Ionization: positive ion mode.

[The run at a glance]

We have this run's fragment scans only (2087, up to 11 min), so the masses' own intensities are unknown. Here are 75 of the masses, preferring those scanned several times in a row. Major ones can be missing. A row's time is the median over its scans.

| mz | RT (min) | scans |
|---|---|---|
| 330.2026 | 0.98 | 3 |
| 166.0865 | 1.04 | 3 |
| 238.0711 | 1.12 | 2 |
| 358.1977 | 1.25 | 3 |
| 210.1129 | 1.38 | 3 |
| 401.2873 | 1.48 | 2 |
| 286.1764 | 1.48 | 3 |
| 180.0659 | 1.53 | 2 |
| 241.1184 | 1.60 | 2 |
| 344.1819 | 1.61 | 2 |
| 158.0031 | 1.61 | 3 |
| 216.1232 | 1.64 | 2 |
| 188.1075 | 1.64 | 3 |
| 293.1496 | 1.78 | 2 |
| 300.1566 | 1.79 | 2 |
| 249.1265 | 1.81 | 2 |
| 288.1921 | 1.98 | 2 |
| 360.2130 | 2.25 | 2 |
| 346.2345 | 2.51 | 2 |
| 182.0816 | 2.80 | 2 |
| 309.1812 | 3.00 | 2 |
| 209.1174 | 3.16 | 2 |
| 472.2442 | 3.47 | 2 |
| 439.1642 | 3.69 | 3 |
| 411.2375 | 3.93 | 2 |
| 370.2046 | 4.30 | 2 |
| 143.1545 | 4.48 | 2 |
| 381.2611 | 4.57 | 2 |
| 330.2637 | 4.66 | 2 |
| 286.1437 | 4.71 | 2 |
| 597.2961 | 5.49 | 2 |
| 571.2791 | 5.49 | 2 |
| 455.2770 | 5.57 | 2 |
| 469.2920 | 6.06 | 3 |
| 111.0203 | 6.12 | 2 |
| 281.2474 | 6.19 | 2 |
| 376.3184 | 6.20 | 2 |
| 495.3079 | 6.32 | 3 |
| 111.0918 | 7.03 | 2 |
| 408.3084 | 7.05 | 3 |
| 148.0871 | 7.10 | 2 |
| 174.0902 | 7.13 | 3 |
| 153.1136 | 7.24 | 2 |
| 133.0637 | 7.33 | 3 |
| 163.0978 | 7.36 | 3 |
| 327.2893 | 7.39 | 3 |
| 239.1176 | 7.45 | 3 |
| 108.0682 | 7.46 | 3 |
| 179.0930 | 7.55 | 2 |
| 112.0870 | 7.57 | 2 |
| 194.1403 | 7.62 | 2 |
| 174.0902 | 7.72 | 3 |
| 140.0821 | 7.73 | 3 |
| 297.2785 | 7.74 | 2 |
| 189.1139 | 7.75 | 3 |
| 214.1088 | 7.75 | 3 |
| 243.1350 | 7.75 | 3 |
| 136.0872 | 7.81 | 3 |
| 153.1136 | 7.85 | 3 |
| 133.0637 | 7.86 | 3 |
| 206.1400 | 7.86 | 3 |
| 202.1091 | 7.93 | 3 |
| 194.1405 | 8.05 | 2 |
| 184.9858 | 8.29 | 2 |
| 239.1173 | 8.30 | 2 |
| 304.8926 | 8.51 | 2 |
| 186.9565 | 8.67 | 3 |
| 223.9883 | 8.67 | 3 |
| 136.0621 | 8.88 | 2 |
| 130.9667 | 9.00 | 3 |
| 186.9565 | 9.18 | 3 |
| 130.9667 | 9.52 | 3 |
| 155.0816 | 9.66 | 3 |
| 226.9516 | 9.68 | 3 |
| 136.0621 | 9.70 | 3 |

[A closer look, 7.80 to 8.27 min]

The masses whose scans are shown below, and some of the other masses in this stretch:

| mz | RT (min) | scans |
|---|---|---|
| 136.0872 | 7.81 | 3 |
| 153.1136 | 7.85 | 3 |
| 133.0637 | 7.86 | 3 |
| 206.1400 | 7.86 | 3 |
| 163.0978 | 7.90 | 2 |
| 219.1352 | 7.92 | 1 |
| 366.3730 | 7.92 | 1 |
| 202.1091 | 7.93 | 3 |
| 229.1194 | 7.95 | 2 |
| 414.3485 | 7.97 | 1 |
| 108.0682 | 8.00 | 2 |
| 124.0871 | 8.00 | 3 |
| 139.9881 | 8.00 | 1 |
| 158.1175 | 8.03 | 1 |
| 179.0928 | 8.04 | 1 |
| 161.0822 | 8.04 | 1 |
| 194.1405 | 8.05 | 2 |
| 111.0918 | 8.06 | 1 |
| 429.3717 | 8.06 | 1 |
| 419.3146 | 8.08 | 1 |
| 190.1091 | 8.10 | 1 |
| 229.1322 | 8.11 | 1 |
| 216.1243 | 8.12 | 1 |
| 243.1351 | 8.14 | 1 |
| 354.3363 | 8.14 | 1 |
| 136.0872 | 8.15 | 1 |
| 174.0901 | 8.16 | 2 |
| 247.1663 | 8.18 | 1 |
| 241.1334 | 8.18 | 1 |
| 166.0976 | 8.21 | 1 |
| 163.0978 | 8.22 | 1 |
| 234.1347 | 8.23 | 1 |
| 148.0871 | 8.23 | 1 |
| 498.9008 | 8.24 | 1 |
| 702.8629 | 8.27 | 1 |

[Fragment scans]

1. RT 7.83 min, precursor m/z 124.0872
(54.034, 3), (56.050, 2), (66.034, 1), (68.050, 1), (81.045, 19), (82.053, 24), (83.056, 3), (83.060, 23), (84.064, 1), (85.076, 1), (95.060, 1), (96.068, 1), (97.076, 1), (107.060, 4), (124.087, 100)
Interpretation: Composition C6H10N3+; not identified further. Confidence 1.00.
Peak assignments:
  m/z 124.087 C6H10N3+ (precursor)
  m/z 107.060 C6H7N2+ loss of NH3
  m/z 97.076 C5H9N2+ loss of HCN
  m/z 95.060 C5H7N2+ loss of CH3N
  m/z 83.060 C4H7N2+ loss of C2H3N
  m/z 81.045 C4H5N2+ loss of C2H5N
  m/z 68.050 C4H6N+ loss of C2H4N2
  m/z 56.050 C3H6N+ loss of C3H4N2
  m/z 54.034 C3H4N+ loss of C3H6N2

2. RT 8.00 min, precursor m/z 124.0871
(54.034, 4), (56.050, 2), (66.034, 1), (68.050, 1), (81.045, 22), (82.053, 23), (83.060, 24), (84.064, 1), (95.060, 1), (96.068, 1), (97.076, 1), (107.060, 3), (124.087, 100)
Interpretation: Composition C6H10N3+; not identified further. Confidence 1.00.
Peak assignments:
  m/z 124.087 C6H10N3+ (precursor)
  m/z 107.060 C6H7N2+ loss of NH3
  m/z 95.060 C5H7N2+ loss of CH3N
  m/z 83.060 C4H7N2+ loss of C2H3N
  m/z 81.045 C4H5N2+ loss of C2H5N
  m/z 68.050 C4H6N+ loss of C2H4N2
  m/z 56.050 C3H6N+ loss of C3H4N2
  m/z 54.034 C3H4N+ loss of C3H6N2

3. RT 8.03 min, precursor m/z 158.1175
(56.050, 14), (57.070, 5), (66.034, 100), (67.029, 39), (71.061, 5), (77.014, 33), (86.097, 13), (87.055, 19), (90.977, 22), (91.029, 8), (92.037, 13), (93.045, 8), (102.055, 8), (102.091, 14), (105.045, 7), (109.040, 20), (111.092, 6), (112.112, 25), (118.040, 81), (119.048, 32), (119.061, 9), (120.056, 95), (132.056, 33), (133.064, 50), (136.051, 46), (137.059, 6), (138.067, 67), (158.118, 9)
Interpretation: Ion formula probably C8H16NO2+. This spectrum alone may not be enough to confirm it. Some main peaks are unassigned, so the spectrum may be mixed.

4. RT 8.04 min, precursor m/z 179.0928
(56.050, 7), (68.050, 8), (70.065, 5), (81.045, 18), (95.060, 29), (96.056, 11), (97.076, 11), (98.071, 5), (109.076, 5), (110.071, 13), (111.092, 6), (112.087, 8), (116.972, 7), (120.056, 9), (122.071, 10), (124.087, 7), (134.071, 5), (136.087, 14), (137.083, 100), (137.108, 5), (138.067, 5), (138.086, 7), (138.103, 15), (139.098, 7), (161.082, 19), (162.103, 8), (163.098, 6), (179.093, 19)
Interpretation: Composition C8H11N4O+; not identified further. Confidence 0.96.
Peak assignments:
  m/z 179.093 C8H11N4O+ (precursor)
  m/z 161.082 C8H9N4+ loss of H2O
  m/z 138.067 C6H8N3O+ loss of C2H3N
  m/z 137.083 C6H9N4+ loss of C2H2O
  m/z 136.087 C7H10N3+ loss of HNCO
  m/z 134.071 C7H8N3+ loss of CH3NO
  m/z 124.087 C6H10N3+ loss of C2HNO
  m/z 122.071 C6H8N3+ loss of C2H3NO
  m/z 120.056 C6H6N3+ loss of C2H5NO
  m/z 112.087 C5H10N3+ loss of C3HNO
  m/z 111.092 C6H11N2+ loss of C2N2O
  m/z 110.071 C5H8N3+ loss of C3H3NO
  m/z 109.076 C6H9N2+ loss of C2H2N2O
  m/z 98.071 C4H8N3+ loss of C4H3NO
  m/z 97.076 C5H9N2+ loss of C3H2N2O
  m/z 96.056 C4H6N3+ loss of C4H5NO
  m/z 95.060 C5H7N2+ loss of C3H4N2O
  m/z 81.045 C4H5N2+ loss of C4H6N2O
  m/z 70.065 C4H8N+ loss of C4H3N3O
  m/z 68.050 C4H6N+ loss of C4H5N3O
  m/z 56.050 C3H6N+ loss of C5H5N3O

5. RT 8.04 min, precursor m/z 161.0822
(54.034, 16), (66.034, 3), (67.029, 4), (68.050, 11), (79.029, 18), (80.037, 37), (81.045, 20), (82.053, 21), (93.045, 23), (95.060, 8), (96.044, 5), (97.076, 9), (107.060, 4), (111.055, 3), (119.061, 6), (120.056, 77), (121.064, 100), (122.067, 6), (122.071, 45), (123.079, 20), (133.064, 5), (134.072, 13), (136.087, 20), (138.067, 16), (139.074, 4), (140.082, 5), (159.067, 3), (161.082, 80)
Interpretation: Composition C8H9N4+; not identified further. Confidence 1.00.
Peak assignments:
  m/z 161.082 C8H9N4+ (precursor)
  m/z 134.072 C7H8N3+ loss of HCN
  m/z 122.071 C6H8N3+ loss of C2HN
  m/z 121.064 C6H7N3+•
  m/z 120.056 C6H6N3+ loss of C2H3N
  m/z 119.061 C7H7N2+ loss of CH2N2
  m/z 95.060 C5H7N2+ loss of C3H2N2
  m/z 93.045 C5H5N2+ loss of C3H4N2
  m/z 81.045 C4H5N2+ loss of C4H4N2
  m/z 80.037 C4H4N2+•
  m/z 79.029 C4H3N2+ loss of C4H6N2
  m/z 68.050 C4H6N+ loss of C4H3N3
  m/z 54.034 C3H4N+ loss of C5H5N3

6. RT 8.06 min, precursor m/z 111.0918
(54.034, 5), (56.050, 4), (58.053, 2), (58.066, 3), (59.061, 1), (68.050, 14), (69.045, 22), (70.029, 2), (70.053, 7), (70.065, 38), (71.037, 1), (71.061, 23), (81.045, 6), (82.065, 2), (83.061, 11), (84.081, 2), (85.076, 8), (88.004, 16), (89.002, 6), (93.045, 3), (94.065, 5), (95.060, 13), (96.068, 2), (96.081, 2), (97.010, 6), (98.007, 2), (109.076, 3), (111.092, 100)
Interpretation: Composition C6H11N2+; not identified further. Confidence 1.00.
Peak assignments:
  m/z 111.092 C6H11N2+ (precursor)
  m/z 95.060 C5H7N2+ loss of CH4
  m/z 94.065 C6H8N+ loss of NH3
  m/z 85.076 C4H9N2+ loss of C2H2
  m/z 84.081 C5H10N+ loss of HCN
  m/z 83.061 C4H7N2+ loss of C2H4
  m/z 81.045 C4H5N2+ loss of C2H6
  m/z 71.061 C3H7N2+ loss of C3H4
  m/z 70.065 C4H8N+ loss of C2H3N
  m/z 69.045 C3H5N2+ loss of C3H6
  m/z 68.050 C4H6N+ loss of C2H5N
  m/z 58.066 C3H8N+ loss of C3H3N
  m/z 56.050 C3H6N+ loss of C3H5N
  m/z 54.034 C3H4N+ loss of C3H7N

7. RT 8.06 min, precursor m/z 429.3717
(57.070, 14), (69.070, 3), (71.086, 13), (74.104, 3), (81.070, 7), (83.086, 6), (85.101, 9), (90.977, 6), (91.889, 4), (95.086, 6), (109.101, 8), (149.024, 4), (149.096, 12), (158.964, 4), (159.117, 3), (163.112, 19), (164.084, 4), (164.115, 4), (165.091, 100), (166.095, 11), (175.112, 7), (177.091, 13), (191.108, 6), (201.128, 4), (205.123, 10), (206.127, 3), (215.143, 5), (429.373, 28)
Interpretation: Composition C29H49O2+; not identified further. Confidence 0.98. Likely class: Prenol lipids.
Peak assignments:
  m/z 429.373 C29H49O2+ (precursor)
  m/z 215.143 C15H19O+
  m/z 205.123 C13H17O2+
  m/z 201.128 C14H17O+
  m/z 191.108 C12H15O2+
  m/z 177.091 C11H13O2+
  m/z 175.112 C12H15O+
  m/z 165.091 C10H13O2+
  m/z 163.112 C11H15O+
  m/z 149.096 C10H13O+
  m/z 109.101 C8H13+
  m/z 95.086 C7H11+
  m/z 85.101 C6H13+
  m/z 83.086 C6H11+
  m/z 81.070 C6H9+
  m/z 71.086 C5H11+
  m/z 57.070 C4H9+
Chance of each structure for C29H48O2 [M+H]+:
  Cc1c(C)c2c(c(C)c1O)CCC(C)(C=CCC(C)CCCC(C)CCCC(C)C)O2, p=0.26
  other, p=0.74

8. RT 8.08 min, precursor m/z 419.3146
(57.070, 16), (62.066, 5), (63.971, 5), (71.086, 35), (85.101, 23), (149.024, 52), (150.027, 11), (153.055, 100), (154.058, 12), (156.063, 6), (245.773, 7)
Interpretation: Ion C26H43O4+, likely [M+H]+ of C26H42O4; structure open. Confidence 0.96. Likely class: Benzene and substituted derivatives.
Peak assignments:
  m/z 153.055 C8H9O3+
  m/z 149.024 C8H5O3+
  m/z 85.101 C6H13+
  m/z 71.086 C5H11+
  m/z 57.070 C4H9+
Chance of each structure for C26H42O4 [M+H]+:
  Diisononyl phthalate, CC(C)CCCCCCOC(=O)c1ccccc1C(=O)OCCCCCCC(C)C, p=0.17
  Dinonyl phthalate, CCCCCCCCCOC(=O)c1ccccc1C(=O)OCCCCCCCCC, p=0.04
  Octyl decyl phthalate, CCCCCCCCCCOC(=O)c1ccccc1C(=O)OCCCCCCCC, p=0.04
  other, p=0.75

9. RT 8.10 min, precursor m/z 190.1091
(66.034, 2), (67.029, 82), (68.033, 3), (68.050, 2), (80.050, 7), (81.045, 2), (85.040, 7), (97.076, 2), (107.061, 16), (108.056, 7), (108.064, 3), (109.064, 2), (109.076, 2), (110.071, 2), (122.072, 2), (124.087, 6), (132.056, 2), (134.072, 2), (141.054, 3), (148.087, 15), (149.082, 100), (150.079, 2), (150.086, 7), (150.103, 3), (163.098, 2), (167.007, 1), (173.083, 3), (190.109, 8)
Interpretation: Composition C9H12N5+; not identified further. Confidence 0.99.
Peak assignments:
  m/z 190.109 C9H12N5+ (precursor)
  m/z 149.082 C7H9N4+ loss of C2H3N
  m/z 148.087 C8H10N3+ loss of CH2N2
  m/z 124.087 C6H10N3+ loss of C3H2N2
  m/z 108.056 C5H6N3+ loss of C4H6N2
  m/z 107.061 C6H7N2+ loss of C3H5N3
  m/z 80.050 C5H6N+ loss of C4H6N4
  m/z 67.029 C3H3N2+ loss of C6H9N3

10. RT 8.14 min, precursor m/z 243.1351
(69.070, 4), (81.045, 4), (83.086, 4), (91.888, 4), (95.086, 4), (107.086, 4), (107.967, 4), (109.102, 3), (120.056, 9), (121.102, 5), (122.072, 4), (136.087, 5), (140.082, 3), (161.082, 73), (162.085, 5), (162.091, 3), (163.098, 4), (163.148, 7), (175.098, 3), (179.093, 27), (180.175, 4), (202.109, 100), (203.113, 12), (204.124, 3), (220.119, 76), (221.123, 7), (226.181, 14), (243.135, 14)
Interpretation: Composition C12H15N6+; not identified further. Another ion of the same compound would help confirm this. Confidence 0.97.
Peak assignments:
  m/z 243.135 C12H15N6+ (precursor)
  m/z 202.109 C10H12N5+ loss of C2H3N
  m/z 163.098 C8H11N4+ loss of C4H4N2
  m/z 161.082 C8H9N4+ loss of C4H6N2
  m/z 136.087 C7H10N3+ loss of C5H5N3
  m/z 122.072 C6H8N3+ loss of C6H7N3
  m/z 120.056 C6H6N3+ loss of C6H9N3
  m/z 83.086 C6H11+ loss of C6H4N6
  m/z 81.045 C4H5N2+ loss of C8H10N4
  m/z 69.070 C5H9+ loss of C7H6N6

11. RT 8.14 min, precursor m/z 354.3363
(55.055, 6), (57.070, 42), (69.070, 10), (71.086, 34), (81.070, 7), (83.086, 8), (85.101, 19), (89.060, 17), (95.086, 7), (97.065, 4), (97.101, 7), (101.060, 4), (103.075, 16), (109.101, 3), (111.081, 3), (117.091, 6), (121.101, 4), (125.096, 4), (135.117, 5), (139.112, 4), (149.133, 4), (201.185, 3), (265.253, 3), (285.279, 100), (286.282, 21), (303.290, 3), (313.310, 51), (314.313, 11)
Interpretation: Composition C22H44NO2+; not identified further. Another ion of the same compound would help confirm this. Confidence 0.93.
Peak assignments:
  m/z 313.310 C20H41O2+ loss of C2H3N
  m/z 285.279 C18H37O2+ loss of C4H7N
  m/z 135.117 C10H15+
  m/z 117.091 C6H13O2+
  m/z 103.075 C5H11O2+
  m/z 97.101 C7H13+
  m/z 95.086 C7H11+
  m/z 85.101 C6H13+
  m/z 83.086 C6H11+
  m/z 81.070 C6H9+
  m/z 71.086 C5H11+
  m/z 69.070 C5H9+
  m/z 57.070 C4H9+
  m/z 55.055 C4H7+

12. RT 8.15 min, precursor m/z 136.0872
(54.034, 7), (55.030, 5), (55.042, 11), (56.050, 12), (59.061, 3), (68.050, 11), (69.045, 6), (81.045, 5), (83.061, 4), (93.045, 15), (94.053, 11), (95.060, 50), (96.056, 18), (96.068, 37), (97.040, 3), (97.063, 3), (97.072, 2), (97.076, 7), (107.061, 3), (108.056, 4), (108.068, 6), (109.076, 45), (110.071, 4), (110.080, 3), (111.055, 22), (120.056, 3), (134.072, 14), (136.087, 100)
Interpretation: Composition C7H10N3+; not identified further. Confidence 0.94.
Peak assignments:
  m/z 136.087 C7H10N3+ (precursor)
  m/z 120.056 C6H6N3+ loss of CH4
  m/z 110.071 C5H8N3+ loss of C2H2
  m/z 109.076 C6H9N2+ loss of HCN
  m/z 108.068 C6H8N2+•
  m/z 108.056 C5H6N3+ loss of C2H4
  m/z 107.061 C6H7N2+ loss of CH3N
  m/z 97.076 C5H9N2+ loss of C2HN
  m/z 96.056 C4H6N3+ loss of C3H4
  m/z 95.060 C5H7N2+ loss of C2H3N
  m/z 94.053 C5H6N2+•
  m/z 93.045 C5H5N2+ loss of C2H5N
  m/z 83.061 C4H7N2+ loss of C3H3N
  m/z 81.045 C4H5N2+ loss of C3H5N
  m/z 69.045 C3H5N2+ loss of C4H5N
  m/z 68.050 C4H6N+ loss of C3H4N2
  m/z 59.061 C2H7N2+ loss of C5H3N
  m/z 56.050 C3H6N+ loss of C4H4N2
  m/z 55.030 C2H3N2+ loss of C5H7N
  m/z 54.034 C3H4N+ loss of C4H6N2

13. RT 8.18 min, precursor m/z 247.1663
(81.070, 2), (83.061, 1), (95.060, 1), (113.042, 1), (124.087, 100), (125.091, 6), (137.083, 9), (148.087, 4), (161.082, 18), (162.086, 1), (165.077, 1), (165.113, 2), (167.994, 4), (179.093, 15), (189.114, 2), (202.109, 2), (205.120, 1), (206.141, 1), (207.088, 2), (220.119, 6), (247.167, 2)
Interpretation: Composition C12H19N6+; not identified further. Confidence 0.97.
Peak assignments:
  m/z 247.167 C12H19N6+ (precursor)
  m/z 161.082 C8H9N4+ loss of C4H10N2
  m/z 148.087 C8H10N3+ loss of C4H9N3
  m/z 137.083 C6H9N4+ loss of C6H10N2
  m/z 124.087 C6H10N3+ loss of C6H9N3

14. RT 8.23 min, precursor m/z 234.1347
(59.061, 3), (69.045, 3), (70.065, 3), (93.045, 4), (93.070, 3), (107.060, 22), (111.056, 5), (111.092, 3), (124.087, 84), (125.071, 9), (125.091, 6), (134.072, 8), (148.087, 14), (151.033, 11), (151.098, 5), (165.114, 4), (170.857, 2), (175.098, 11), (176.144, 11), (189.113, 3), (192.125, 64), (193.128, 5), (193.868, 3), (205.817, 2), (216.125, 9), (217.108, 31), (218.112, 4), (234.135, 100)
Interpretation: Composition C11H16N5O+; not identified further. Confidence 0.99.
Peak assignments:
  m/z 234.135 C11H16N5O+ (precursor)
  m/z 217.108 C11H13N4O+ loss of NH3
  m/z 216.125 C11H14N5+ loss of H2O
  m/z 192.125 C9H14N5+ loss of C2H2O
  m/z 175.098 C9H11N4+ loss of C2H5NO
  m/z 165.114 C8H13N4+ loss of C3H3NO
  m/z 151.098 C7H11N4+ loss of C4H5NO
  m/z 148.087 C8H10N3+ loss of C3H6N2O
  m/z 134.072 C7H8N3+ loss of C4H8N2O
  m/z 125.071 C6H9N2O+ loss of C5H7N3
  m/z 124.087 C6H10N3+ loss of C5H6N2O
  m/z 111.056 C5H7N2O+ loss of C6H9N3
  m/z 107.060 C6H7N2+ loss of C5H9N3O
  m/z 93.045 C5H5N2+ loss of C6H11N3O

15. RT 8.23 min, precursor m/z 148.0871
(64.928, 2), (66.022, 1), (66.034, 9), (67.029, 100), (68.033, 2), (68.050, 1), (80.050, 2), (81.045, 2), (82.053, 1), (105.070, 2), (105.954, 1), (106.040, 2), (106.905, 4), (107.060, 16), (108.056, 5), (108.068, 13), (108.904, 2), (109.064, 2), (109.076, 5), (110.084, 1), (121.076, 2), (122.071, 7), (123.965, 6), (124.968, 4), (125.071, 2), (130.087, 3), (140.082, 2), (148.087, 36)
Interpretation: Composition C8H10N3+; not identified further. Confidence 1.00.
Peak assignments:
  m/z 148.087 C8H10N3+ (precursor)
  m/z 122.071 C6H8N3+ loss of C2H2
  m/z 109.076 C6H9N2+ loss of C2HN
  m/z 108.068 C6H8N2+•
  m/z 108.056 C5H6N3+ loss of C3H4
  m/z 107.060 C6H7N2+ loss of C2H3N
  m/z 67.029 C3H3N2+ loss of C5H7N
  m/z 66.034 C4H4N+ loss of C4H6N2

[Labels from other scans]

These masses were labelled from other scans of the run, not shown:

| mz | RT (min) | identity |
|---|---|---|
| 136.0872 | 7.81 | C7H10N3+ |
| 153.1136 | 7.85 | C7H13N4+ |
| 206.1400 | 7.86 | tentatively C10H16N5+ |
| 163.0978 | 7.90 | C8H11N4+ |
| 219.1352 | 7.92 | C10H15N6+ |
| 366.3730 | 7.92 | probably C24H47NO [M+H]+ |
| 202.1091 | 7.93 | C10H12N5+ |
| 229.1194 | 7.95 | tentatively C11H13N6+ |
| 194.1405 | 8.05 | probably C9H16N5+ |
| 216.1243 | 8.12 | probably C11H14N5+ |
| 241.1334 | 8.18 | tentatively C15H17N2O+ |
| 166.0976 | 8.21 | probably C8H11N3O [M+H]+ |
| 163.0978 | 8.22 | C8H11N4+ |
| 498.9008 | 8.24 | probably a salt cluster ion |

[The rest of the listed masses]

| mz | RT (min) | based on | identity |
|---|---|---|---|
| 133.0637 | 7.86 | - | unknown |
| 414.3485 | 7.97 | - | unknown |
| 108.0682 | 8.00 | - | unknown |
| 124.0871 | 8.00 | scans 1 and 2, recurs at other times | C6H10N3+ (perhaps background, or a peak's tail) |
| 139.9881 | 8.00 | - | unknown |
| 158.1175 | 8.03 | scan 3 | tentatively C8H16NO2+ (the spectrum may be mixed) |
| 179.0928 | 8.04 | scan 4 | C8H11N4O+ |
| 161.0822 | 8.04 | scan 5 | C8H9N4+ |
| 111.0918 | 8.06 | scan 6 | C6H11N2+ |
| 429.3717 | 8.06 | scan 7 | C29H49O2+ |
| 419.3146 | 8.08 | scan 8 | probably C26H42O4 [M+H]+ |
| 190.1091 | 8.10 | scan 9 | C9H12N5+ |
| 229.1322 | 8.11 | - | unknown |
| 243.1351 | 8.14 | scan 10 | probably C12H15N6+ |
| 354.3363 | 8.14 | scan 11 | probably C22H44NO2+ |
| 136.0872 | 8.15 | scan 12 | C7H10N3+ |
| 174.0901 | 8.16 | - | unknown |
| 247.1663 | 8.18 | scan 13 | C12H19N6+ |
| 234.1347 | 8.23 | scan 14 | C11H16N5O+ |
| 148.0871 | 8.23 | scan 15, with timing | probably [M+H-H2O]+ of the molecule that gives 166.0976 (C8H11N3O) |
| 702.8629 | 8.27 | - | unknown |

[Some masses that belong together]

- At 8.21 min, 2 masses probably come from one molecule, C8H11N3O: 166.0976 [M+H]+ and 148.0871 [M+H-H2O]+.